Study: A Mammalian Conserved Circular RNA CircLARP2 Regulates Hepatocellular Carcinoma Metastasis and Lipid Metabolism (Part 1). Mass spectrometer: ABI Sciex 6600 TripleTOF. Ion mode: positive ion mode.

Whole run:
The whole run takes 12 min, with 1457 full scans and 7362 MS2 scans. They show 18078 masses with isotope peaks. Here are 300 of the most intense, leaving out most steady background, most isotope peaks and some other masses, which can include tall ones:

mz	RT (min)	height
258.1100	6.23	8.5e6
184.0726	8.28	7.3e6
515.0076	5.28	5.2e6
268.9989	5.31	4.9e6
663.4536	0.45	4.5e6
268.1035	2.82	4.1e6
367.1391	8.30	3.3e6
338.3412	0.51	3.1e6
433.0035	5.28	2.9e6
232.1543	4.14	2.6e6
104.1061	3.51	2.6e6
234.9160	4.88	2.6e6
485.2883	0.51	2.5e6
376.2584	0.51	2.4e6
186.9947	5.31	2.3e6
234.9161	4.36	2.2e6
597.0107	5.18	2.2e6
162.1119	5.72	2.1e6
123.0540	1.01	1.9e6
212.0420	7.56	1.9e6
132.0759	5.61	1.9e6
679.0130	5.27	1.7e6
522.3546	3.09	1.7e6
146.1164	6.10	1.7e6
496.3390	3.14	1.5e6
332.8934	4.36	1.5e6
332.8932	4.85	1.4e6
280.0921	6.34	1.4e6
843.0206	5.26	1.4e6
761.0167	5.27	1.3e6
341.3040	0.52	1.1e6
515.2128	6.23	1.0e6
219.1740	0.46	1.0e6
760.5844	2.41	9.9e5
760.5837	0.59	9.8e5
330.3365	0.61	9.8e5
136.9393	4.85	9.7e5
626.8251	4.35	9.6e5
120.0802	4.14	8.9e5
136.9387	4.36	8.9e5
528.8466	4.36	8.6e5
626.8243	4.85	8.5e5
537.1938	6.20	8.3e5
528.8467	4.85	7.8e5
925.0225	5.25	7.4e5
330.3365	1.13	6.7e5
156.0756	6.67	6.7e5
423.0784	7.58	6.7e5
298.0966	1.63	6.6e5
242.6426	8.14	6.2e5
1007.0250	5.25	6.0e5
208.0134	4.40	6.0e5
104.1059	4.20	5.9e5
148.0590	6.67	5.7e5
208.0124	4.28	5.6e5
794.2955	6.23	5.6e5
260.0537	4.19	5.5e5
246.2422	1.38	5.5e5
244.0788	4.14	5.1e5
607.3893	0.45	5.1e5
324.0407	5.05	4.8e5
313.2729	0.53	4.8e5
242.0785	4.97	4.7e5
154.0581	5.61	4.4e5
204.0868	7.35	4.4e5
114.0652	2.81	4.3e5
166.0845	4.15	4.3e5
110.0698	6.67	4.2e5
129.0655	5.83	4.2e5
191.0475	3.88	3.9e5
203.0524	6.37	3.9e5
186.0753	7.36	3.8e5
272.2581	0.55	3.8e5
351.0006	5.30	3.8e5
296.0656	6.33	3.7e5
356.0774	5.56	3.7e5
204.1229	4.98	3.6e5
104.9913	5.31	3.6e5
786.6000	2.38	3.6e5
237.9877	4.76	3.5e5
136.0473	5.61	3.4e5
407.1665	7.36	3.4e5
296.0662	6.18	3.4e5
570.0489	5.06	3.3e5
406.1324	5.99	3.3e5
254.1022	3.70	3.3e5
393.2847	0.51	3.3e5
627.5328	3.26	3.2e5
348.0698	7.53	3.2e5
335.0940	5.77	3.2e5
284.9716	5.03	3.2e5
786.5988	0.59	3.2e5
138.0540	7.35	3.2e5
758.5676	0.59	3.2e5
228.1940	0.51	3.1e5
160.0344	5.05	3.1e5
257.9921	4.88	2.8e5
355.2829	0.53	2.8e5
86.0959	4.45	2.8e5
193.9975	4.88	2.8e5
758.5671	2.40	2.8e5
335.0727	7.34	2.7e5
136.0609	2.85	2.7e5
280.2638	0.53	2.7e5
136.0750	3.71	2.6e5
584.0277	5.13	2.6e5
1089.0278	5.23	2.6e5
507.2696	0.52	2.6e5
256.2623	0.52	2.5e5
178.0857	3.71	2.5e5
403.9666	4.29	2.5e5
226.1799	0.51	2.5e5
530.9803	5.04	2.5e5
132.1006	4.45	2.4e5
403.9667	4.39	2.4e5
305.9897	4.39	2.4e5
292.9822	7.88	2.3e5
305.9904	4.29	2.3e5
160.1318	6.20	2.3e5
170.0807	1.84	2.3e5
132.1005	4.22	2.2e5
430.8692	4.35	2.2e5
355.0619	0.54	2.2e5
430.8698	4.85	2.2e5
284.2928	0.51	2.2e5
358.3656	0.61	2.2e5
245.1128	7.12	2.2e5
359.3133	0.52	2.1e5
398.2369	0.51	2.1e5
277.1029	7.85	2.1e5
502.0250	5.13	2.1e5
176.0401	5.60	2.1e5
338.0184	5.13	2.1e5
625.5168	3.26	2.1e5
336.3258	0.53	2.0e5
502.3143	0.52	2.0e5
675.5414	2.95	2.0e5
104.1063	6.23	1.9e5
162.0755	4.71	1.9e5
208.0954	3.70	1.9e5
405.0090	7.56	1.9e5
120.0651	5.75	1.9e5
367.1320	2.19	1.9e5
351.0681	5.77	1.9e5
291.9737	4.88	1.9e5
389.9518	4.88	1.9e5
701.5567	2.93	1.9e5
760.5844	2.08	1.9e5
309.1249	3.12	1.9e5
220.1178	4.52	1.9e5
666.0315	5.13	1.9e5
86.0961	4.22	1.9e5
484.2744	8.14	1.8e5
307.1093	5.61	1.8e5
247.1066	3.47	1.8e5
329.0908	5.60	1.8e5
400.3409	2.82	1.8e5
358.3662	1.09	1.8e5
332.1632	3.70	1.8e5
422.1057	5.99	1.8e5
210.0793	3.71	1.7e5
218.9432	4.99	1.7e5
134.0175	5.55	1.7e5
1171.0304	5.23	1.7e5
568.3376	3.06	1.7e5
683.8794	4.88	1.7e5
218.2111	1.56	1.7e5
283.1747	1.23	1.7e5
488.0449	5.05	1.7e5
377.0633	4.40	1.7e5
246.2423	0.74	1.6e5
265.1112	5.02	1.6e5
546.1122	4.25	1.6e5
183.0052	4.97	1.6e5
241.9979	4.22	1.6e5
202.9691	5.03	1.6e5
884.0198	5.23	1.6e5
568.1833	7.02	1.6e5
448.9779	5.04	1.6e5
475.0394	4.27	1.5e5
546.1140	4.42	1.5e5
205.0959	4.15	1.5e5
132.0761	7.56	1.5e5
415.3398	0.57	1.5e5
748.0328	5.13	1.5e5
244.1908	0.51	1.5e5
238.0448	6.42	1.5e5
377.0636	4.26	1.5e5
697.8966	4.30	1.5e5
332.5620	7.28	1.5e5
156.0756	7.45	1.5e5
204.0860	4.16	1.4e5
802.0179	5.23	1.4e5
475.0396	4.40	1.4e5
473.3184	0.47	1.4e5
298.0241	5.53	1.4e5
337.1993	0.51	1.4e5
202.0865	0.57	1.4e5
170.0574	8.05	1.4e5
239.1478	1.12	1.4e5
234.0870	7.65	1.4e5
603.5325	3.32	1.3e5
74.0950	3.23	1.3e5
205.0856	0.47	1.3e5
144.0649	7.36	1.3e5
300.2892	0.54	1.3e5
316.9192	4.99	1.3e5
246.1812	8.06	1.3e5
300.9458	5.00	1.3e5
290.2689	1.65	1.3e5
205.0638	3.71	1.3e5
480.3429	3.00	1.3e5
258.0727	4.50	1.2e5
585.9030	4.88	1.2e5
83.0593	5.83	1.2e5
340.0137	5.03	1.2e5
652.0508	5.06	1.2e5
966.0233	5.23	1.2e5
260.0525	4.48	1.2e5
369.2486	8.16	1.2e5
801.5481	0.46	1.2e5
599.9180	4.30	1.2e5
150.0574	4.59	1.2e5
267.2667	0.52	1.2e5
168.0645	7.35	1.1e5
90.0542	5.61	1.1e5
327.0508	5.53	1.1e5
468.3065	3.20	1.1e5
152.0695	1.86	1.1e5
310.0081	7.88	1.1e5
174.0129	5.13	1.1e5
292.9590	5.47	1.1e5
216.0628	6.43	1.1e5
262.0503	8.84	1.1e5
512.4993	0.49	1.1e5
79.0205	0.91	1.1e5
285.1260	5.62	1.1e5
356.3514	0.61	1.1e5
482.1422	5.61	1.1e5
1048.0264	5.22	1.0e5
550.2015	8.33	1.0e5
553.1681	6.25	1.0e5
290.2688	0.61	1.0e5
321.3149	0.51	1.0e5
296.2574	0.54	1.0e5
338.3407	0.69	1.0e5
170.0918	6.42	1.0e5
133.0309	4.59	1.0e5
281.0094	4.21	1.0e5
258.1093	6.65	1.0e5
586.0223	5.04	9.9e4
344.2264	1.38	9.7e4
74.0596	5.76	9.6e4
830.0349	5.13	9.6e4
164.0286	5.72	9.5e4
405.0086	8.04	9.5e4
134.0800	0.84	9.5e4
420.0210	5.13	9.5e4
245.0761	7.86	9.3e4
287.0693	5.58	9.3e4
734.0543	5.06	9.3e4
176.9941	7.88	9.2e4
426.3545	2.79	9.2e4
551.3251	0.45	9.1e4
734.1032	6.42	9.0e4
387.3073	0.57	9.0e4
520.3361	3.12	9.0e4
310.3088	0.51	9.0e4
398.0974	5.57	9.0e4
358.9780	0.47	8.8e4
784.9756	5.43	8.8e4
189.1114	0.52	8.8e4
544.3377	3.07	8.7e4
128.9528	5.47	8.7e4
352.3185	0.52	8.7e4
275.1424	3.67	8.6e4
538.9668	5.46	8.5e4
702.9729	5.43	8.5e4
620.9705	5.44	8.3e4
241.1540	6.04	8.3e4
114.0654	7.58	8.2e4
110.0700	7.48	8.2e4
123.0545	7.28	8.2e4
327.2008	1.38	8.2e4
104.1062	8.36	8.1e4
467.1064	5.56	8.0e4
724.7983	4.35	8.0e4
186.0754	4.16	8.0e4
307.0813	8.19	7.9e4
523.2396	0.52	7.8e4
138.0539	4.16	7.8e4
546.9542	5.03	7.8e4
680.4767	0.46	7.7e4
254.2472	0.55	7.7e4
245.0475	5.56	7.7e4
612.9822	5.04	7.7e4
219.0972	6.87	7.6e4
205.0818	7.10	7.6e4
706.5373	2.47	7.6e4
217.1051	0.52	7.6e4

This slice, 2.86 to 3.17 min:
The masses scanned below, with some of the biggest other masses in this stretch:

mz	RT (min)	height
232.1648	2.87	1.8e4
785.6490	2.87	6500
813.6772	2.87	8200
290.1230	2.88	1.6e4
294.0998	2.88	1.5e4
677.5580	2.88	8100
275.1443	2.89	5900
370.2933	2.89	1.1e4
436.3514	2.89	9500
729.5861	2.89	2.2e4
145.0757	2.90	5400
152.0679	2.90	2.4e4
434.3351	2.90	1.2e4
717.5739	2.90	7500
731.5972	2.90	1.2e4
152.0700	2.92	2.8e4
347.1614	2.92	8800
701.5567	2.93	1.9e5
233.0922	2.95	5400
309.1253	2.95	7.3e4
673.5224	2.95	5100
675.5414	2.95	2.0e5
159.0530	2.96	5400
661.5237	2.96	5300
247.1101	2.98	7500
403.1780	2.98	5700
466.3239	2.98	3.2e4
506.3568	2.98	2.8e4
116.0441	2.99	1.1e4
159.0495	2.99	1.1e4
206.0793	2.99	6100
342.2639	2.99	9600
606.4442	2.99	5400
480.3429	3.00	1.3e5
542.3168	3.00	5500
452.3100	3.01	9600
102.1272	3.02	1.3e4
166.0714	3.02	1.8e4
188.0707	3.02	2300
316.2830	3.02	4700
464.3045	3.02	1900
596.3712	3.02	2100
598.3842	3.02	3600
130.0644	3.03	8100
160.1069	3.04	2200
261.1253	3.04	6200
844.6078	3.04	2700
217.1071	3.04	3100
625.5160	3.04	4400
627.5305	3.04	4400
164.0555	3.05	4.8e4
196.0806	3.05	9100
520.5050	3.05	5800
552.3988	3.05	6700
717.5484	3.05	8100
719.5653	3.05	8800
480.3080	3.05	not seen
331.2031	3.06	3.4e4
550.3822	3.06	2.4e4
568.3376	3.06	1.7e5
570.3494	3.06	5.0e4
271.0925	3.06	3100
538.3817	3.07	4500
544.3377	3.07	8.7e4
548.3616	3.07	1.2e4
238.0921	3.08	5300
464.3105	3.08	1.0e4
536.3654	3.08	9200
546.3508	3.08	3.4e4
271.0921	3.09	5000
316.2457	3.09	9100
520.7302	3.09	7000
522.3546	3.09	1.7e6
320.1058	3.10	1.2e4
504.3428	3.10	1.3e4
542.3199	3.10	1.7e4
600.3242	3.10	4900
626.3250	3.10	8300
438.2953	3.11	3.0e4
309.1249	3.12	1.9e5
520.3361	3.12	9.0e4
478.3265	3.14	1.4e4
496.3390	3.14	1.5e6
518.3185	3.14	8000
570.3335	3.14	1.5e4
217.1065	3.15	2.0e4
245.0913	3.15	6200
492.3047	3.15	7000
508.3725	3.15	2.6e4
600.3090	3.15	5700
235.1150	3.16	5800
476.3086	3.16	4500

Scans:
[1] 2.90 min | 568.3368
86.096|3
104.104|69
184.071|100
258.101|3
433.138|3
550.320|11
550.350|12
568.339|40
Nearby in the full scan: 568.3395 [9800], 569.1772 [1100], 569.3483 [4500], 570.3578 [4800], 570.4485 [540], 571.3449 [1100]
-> Ion formula C30H51NO7P+; adduct and structure open. This scan alone may not settle the call.

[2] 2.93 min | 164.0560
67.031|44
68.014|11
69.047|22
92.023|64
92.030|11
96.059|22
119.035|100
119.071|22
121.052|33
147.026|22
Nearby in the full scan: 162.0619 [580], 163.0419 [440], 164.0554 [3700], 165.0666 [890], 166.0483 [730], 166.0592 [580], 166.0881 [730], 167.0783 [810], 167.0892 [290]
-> Likely Pterin, Nc1nc(O)c2nccnc2n1 (C6H5N5O, [M+H]+). Confidence 0.88. Likely class: Pteridines and derivatives.
Peaks:
67.031 C3H3N2+ loss of C3H3N3O
68.014 C3H2NO+ loss of C3H4N4
92.023 C4H2N3+ loss of C2H4N2O
119.035 C5H3N4+ loss of CH3NO
121.052 C5H5N4+ loss of HNCO
Candidates for C6H5N5O [M+H]+, with the chance of each:
Pterin, Nc1nc(O)c2nccnc2n1 (88%)
2-imino-8-methylpurin-6-one, CC1=NC2=NC(N)=NC(=O)C2=N1 (3%)
other (9%)

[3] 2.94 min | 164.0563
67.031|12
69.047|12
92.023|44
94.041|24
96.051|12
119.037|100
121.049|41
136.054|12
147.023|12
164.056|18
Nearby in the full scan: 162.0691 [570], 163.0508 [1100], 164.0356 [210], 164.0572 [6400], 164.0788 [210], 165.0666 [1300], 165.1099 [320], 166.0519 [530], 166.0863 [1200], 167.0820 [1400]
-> [M+H]+ of C6H5N5O; best candidate, uncertain: Pterin, Nc1nc(O)c2nccnc2n1. Much of the strong signal is not assigned to this ion.

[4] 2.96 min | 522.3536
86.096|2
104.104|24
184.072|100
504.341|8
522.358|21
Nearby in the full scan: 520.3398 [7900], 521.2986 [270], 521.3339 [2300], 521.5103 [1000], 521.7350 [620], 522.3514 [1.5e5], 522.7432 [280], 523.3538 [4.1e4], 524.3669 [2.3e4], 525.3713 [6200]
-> C26H52NO7P, seen as [M+H]+: LPC 18:1. Compound class: lysophosphatidylcholine.
Peaks:
184.072 C5H15NO4P+
504.341 C26H51NO6P+ loss of H2O
522.358 precursor

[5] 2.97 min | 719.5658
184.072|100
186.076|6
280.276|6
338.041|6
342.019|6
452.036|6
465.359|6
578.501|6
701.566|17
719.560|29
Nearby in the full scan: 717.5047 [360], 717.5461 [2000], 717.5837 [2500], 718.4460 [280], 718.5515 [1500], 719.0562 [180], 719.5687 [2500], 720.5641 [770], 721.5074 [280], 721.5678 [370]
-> Tentatively the lipid SM 34:1;O3 (C39H79N2O7P, [M+H]+). Confidence 0.59.
Peaks:
184.072 C5H15NO4P+
701.566 C39H78N2O6P+ loss of H2O

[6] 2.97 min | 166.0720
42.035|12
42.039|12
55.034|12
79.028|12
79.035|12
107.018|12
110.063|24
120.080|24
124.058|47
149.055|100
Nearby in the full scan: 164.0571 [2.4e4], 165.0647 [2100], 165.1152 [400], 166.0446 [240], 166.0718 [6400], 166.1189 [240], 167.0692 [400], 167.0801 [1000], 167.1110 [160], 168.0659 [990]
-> Ion formula C6H8N5O+; adduct and structure open. This scan alone may not settle the call. Much of the strong signal is not assigned to this ion.

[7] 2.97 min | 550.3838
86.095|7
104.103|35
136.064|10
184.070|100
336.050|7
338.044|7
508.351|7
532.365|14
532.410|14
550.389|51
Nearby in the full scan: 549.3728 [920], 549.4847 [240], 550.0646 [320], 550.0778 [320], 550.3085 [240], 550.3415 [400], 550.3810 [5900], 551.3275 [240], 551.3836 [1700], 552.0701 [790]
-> Ion formula C28H57NO7P+; adduct and structure open. This scan alone may not settle the call.

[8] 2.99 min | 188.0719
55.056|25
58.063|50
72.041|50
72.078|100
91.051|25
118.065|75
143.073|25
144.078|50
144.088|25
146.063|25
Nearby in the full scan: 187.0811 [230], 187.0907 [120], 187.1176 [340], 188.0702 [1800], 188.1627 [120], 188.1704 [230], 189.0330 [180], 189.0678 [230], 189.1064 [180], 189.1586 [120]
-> Tentative composition C11H10NO2+. This scan alone may not settle the call. Much of the strong signal is not assigned to this ion.

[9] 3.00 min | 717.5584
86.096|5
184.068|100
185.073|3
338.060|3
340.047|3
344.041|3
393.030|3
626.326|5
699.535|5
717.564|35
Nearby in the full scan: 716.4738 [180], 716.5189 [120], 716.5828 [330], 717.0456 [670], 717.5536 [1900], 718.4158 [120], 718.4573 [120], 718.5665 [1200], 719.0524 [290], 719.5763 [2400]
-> Tentative composition C39H78N2O7P+.

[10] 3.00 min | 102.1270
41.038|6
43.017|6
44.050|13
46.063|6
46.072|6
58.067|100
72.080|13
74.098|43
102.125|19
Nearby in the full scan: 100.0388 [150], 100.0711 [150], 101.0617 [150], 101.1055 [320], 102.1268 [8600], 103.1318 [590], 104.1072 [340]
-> [M+H]+ of C6H15N; best candidate, uncertain: Triethylamine, CCN(CC)CC. Confidence 0.61. Likely class: Organonitrogen compounds.
Peaks:
41.038 C3H5+
44.050 C2H6N+ loss of C4H10
58.067 C3H8N+ loss of C3H8
72.080 C4H10N+ loss of C2H6
74.098 C4H12N+ loss of C2H4
Candidates for C6H15N [M+H]+, with the chance of each:
Triethylamine, CCN(CC)CC (61%)
other (39%)

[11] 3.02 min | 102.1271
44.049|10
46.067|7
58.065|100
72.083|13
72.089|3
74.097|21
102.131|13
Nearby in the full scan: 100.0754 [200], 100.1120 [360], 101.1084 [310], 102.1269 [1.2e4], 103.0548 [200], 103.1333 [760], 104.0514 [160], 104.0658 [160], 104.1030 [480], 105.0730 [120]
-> [M+H]+ of C6H15N; best candidate, uncertain: Triethylamine, CCN(CC)CC. Confidence 0.61. Likely class: Organonitrogen compounds.
Peaks:
44.049 C2H6N+ loss of C4H10
58.065 C3H8N+ loss of C3H8
74.097 C4H12N+ loss of C2H4
Candidates for C6H15N [M+H]+, with the chance of each:
Triethylamine, CCN(CC)CC (61%)
other (39%)

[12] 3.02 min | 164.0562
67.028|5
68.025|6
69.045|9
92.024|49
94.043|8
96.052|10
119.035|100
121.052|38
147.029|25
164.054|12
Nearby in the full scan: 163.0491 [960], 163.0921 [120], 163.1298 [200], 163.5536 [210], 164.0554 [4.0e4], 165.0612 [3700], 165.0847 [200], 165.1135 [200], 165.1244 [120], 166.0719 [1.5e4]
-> Level 3: C6H5N5O | [M+H]+ | Pterin or isomer | c1(O)nc(=N)[nH]c2nccnc12. Belongs to Pteridines and derivatives.
Peaks:
69.045 C3H5N2+ loss of C3HN3O
92.024 C4H2N3+ loss of C2H4N2O
119.035 C5H3N4+ loss of CH3NO

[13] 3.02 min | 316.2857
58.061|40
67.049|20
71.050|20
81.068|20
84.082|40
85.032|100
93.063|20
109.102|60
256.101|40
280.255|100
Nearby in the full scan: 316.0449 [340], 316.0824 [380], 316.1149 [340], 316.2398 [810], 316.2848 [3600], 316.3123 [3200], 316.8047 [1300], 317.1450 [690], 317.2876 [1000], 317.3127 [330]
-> Ion formula C18H38NO3+; adduct and structure open. This scan alone may not settle the call. Much of the strong signal is not assigned to this ion. The spectrum may be mixed.

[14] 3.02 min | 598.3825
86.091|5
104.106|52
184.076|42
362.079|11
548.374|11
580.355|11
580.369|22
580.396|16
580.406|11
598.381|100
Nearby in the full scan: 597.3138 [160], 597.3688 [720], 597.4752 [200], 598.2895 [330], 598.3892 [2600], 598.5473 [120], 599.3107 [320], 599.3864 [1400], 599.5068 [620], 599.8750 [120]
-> Probably LPC 24:5, C32H56NO7P, as [M+H]+. Confidence 0.71.
Peaks:
104.106 C5H14NO+
184.076 C12H10NO+
548.374 C28H55NO7P+ loss of C4H2
598.381 precursor

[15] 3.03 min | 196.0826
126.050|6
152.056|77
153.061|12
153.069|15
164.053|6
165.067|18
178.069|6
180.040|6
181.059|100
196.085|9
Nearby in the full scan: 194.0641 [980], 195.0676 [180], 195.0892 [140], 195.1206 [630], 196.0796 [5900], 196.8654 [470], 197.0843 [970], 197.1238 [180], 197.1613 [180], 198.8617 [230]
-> Tentative composition C7H10N5O2+. The call may need more than this one scan. Confidence 0.59.
Peaks:
152.056 C5H6N5O+ loss of C2H4O
196.085 precursor

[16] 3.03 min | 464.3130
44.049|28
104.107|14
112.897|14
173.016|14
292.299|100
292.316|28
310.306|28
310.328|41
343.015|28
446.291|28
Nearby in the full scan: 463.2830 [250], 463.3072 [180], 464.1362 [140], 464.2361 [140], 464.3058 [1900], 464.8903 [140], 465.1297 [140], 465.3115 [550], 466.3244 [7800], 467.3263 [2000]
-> Tentative composition C23H47NO6P+.

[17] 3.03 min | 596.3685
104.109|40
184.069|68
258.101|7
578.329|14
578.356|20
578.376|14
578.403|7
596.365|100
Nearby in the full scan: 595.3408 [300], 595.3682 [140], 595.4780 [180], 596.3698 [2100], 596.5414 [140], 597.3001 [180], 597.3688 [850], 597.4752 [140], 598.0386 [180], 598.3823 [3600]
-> Tentative composition C32H55NO7P+. This scan alone may not settle the call. Much of the strong signal is not assigned to this ion.

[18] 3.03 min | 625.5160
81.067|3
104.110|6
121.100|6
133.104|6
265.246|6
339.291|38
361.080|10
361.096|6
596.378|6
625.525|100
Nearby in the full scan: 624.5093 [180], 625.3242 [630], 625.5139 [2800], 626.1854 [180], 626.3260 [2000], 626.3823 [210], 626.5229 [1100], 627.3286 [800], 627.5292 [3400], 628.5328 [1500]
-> Tentative composition C41H69O4+. This scan alone may not settle the call. Confidence 0.69.
Peaks:
121.100 C9H13+
339.291 C21H39O3+
625.525 precursor

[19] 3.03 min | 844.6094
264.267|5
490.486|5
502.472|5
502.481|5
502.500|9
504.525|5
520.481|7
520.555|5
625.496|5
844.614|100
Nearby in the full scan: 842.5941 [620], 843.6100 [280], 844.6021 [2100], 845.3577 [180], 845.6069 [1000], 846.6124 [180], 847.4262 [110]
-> Tentatively the lipid Hex2Cer 34:1;O2 (C46H87NO13, [M+H-H2O]+). This scan alone may not settle the call. Confidence 0.65.
Peaks:
264.267 C18H34N+
502.481 C30H64NO4+
502.500 C34H64NO+
844.614 precursor

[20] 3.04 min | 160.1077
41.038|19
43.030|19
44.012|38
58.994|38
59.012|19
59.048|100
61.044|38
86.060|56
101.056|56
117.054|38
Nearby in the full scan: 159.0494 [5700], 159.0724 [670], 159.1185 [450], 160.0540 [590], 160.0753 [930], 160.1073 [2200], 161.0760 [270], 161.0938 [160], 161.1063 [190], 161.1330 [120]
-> C6H14N3O2+; most likely C6H13N3O2 as [M+H]+. No structure assigned. This scan alone may not settle the call. Confidence 0.76.
Peaks:
41.038 C3H5+
44.012 CH2NO+
59.048 C3H7O+
86.060 C4H8NO+ loss of C2H6N2O

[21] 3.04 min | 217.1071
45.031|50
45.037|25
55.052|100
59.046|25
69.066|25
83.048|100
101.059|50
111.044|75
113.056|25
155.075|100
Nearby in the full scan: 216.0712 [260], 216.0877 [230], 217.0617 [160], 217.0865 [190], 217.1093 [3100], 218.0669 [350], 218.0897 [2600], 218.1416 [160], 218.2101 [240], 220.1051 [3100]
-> Tentative composition C10H17O5+. Much of the strong signal is not assigned to this ion.

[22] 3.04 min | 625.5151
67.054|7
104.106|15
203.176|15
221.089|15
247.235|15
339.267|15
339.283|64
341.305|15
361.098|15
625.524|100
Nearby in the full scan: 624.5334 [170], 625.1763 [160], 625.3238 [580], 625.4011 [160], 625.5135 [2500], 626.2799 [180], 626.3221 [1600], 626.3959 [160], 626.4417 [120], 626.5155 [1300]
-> Tentative composition C41H69O4+. This scan alone may not settle the call.

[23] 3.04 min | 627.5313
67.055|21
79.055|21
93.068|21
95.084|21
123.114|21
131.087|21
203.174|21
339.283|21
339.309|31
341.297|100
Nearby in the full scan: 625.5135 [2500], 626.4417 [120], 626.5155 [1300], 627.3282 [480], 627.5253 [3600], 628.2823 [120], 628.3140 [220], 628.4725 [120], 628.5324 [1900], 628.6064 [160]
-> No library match. Formula: undetermined. Small ions: 79.055 C6H7+, 67.055 C5H7+.

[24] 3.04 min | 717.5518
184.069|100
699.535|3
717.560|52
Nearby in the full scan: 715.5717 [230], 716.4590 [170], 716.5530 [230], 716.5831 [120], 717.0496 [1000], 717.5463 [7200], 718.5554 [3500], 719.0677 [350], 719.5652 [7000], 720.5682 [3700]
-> Tentative composition C39H78N2O7P+.

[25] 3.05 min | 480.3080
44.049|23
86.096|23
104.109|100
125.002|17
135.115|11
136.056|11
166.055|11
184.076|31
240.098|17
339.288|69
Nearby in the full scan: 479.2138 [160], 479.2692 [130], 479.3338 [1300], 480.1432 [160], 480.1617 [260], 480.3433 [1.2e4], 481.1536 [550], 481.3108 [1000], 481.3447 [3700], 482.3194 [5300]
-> Ion formula C23H47NO7P+; adduct and structure open. Confidence 1.00. Likely class: Glycerophospholipids.
Peaks:
44.049 C2H6N+
86.096 C5H12N+
135.115 C10H15+
184.076 C12H10NO+
240.098 C8H19NO5P+
339.288 C21H39O3+

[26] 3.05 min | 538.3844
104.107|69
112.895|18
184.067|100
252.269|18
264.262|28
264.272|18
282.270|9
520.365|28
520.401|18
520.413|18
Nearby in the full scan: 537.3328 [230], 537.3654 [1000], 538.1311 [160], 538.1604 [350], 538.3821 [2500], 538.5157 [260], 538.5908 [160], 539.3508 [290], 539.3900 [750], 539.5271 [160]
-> Tentative composition C27H57NO7P+. Much of the strong signal is not assigned to this ion.

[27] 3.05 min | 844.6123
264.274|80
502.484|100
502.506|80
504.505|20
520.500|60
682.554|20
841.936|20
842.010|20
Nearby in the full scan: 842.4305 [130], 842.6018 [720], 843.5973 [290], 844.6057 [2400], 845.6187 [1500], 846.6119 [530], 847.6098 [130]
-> Probably Hex2Cer 34:1;O2, C46H87NO13, as [M+H-H2O]+.

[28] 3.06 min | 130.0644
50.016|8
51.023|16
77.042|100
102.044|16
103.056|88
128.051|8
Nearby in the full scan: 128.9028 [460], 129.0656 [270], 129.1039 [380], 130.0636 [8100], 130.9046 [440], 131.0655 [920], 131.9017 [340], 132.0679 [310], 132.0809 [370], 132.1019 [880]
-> Level 4: C9H8N+.
Peaks:
51.023 C4H3+ loss of C5H5N

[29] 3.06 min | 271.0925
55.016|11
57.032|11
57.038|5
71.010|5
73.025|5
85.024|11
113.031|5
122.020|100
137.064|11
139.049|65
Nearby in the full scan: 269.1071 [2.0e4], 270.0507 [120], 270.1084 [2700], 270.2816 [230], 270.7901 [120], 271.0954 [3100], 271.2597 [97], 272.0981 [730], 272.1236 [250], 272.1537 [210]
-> C11H15N2O6+; most likely C11H14N2O6 as [M+H]+. No structure assigned. Confidence 0.82.
Peaks:
55.016 C3H3O+
57.032 C3H5O+
139.049 C6H7N2O2+

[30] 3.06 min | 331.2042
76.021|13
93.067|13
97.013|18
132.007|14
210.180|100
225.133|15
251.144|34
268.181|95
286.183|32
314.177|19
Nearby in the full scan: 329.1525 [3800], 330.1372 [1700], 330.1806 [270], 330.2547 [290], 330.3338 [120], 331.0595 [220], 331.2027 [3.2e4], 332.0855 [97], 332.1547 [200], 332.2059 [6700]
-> Ion formula C16H31N2O3S+; adduct and structure open. This scan alone may not settle the call.

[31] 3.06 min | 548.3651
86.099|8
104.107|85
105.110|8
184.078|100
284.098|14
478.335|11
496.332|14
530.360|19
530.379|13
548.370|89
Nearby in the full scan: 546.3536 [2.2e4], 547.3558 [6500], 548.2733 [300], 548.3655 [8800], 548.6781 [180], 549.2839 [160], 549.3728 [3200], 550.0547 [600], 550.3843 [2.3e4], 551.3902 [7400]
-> Tentative composition C28H53NO7P+. What was isolated is the M+2 isotope of that ion.

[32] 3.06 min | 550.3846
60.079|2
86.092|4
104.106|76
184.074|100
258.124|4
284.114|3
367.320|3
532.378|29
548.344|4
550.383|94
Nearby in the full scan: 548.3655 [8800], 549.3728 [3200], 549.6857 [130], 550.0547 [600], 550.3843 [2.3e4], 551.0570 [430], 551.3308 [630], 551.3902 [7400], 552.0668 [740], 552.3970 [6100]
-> Level 3: LPC 20:1 | C28H56NO7P | [M+H]+.
Peaks:
104.106 C5H14NO+
258.124 C12H21NO3P+
532.378 C28H55NO6P+ loss of H2O
550.383 precursor

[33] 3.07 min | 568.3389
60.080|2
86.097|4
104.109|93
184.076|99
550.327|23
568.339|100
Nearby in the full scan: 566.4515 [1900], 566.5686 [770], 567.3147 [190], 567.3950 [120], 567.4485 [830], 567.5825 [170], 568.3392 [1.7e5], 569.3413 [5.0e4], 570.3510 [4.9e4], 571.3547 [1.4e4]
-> Ion formula C28H52NNaO7P+; adduct and structure open. Confidence 0.98. Likely class: Glycerophospholipids. This ion alone may not settle the call.
Peaks:
86.097 C5H12N+
184.076 C12H10NO+
550.327 C28H50NNaO6P+ loss of H2O
568.339 precursor

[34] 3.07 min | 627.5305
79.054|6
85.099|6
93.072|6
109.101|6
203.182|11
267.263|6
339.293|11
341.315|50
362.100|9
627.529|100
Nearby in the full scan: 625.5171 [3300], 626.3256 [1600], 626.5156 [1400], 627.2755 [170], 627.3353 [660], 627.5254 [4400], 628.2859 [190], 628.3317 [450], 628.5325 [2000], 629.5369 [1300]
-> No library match. Formula: undetermined.

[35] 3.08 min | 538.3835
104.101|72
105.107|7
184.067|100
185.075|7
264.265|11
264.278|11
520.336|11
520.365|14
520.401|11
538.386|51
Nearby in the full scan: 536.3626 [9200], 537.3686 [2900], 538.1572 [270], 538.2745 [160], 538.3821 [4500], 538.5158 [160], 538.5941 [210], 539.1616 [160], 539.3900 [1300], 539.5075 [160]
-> Tentative composition C27H57NO7P+. This scan alone may not settle the call. Much of the strong signal is not assigned to this ion.

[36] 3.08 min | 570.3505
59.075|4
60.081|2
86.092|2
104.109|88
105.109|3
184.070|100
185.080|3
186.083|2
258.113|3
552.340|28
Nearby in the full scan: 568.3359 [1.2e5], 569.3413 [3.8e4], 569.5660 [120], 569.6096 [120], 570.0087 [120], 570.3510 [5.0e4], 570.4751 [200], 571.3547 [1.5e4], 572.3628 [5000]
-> Ion formula C30H53NO7P+; adduct and structure open. This scan alone may not settle the call.

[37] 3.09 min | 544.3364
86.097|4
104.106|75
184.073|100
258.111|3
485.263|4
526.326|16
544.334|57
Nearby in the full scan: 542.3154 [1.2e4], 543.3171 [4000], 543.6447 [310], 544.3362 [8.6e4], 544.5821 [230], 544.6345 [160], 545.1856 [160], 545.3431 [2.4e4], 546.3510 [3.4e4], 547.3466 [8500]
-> Elutes with scan 4, and together they fit one molecule, C26H52NO7P, as [M+H]+ there and [M+Na]+ here. So this ion is probably C26H52NNaO7P+.
Peaks:
104.106 C5H14NO+
526.326 C26H50NNaO6P+ loss of H2O
544.334 precursor

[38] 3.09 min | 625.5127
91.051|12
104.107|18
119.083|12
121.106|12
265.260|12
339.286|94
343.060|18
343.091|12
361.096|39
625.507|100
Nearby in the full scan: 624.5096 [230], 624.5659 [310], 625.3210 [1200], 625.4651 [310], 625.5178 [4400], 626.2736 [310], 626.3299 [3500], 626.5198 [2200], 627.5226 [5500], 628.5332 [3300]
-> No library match. Formula: undetermined. Small ions: 104.107 C5H14NO+. Often a marker: 104.107 (choline); isomers are possible.

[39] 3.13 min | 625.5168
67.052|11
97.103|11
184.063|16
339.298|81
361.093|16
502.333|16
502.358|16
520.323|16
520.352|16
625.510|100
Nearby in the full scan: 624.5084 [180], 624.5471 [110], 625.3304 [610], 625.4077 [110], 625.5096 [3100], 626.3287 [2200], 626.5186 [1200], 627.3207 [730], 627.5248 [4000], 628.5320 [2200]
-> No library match. Formula: undetermined.

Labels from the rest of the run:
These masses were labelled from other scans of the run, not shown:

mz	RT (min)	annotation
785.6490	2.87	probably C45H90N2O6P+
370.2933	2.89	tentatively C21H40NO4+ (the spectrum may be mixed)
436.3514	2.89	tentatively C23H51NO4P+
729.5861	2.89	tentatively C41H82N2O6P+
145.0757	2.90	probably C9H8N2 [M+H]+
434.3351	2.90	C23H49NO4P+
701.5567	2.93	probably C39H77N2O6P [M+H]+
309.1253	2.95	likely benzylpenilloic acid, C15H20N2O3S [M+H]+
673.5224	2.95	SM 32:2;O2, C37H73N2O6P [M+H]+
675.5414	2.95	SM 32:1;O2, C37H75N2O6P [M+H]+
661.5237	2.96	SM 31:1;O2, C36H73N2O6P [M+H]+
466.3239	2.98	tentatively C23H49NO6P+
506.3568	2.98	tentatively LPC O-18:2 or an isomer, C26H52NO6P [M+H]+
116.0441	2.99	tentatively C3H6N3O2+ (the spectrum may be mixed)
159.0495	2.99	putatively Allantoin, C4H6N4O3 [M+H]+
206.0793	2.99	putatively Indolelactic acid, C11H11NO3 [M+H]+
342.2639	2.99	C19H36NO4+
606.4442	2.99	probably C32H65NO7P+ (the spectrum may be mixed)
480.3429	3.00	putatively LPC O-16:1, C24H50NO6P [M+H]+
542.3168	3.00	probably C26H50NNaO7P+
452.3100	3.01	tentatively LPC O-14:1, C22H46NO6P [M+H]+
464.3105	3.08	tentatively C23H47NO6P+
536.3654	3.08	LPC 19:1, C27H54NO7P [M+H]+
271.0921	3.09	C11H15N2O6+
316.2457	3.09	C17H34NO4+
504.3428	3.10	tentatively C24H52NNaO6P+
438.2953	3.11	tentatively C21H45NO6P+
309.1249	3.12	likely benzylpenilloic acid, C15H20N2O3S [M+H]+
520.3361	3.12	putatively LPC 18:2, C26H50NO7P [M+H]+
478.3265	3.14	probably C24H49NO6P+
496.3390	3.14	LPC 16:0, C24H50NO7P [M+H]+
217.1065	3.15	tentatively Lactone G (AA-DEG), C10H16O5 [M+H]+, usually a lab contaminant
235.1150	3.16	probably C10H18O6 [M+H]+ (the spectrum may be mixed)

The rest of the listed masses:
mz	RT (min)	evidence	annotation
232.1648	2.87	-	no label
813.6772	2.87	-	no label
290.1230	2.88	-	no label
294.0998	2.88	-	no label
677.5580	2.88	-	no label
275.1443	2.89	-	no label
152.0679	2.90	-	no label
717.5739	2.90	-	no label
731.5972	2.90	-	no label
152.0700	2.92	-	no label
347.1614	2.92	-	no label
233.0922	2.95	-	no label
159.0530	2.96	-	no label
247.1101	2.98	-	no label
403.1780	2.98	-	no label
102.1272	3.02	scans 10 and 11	tentatively Triethylamine, C6H15N [M+H]+, usually a lab contaminant
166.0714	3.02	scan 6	probably C6H8N5O+ (the spectrum may be mixed)
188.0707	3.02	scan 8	tentatively C11H10NO2+ (the spectrum may be mixed)
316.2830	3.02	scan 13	probably C18H38NO3+ (the spectrum may be mixed)
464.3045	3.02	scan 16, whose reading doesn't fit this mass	no label
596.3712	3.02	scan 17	tentatively C32H55NO7P+ (the spectrum may be mixed)
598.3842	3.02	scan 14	likely LPC 24:5, C32H56NO7P [M+H]+
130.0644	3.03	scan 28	C9H8N+
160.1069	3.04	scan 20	probably C6H13N3O2 [M+H]+
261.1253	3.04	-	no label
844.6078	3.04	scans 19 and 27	likely Hex2Cer 34:1;O2, C46H87NO13 [M+H-H2O]+
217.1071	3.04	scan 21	tentatively C10H17O5+ (the spectrum may be mixed)
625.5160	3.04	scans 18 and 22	tentatively C41H69O4+
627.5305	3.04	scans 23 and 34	no label
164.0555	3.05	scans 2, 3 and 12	likely Pterin, C6H5N5O [M+H]+
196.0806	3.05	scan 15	tentatively C7H10N5O2+
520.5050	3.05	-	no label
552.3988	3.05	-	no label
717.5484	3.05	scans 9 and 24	tentatively C39H78N2O7P+
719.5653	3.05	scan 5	tentatively SM 34:1;O3, C39H79N2O7P [M+H]+
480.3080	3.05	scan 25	C23H47NO7P+ (not in the survey scan, so doubtful)
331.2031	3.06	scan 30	probably C16H31N2O3S+
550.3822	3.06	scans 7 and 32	LPC 20:1, C28H56NO7P [M+H]+
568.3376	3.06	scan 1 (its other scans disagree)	probably C30H51NO7P+
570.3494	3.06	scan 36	probably C30H53NO7P+
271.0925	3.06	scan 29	probably C11H14N2O6 [M+H]+
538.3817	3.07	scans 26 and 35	tentatively C27H57NO7P+ (the spectrum may be mixed)
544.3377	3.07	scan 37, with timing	probably [M+Na]+ of the molecule that gives 522.3546 (putatively LPC 18:1)
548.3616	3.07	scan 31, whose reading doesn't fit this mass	no label
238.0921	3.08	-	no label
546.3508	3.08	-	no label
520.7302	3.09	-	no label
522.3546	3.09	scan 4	putatively LPC 18:1, C26H52NO7P [M+H]+
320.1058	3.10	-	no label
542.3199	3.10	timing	probably [M+Na]+ of the molecule that gives 520.3361 (putatively LPC 18:2)
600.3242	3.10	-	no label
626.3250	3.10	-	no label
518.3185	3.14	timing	probably [M+Na]+ of the molecule that gives 496.3390 (LPC 16:0)
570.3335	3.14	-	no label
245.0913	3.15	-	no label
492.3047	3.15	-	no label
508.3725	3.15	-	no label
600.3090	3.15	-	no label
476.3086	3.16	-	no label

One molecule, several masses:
- At 3.09 min, 2 masses probably come from one molecule, putatively LPC 18:1 (C26H52NO7P): 522.3546 [M+H]+ and 544.3377 [M+Na]+.
- At 3.12 min, 2 masses probably come from one molecule, putatively LPC 18:2 (C26H50NO7P): 520.3361 [M+H]+ and 542.3199 [M+Na]+.
- At 3.14 min, 2 masses probably come from one molecule, LPC 16:0 (C24H50NO7P): 496.3390 [M+H]+ and 518.3185 [M+Na]+.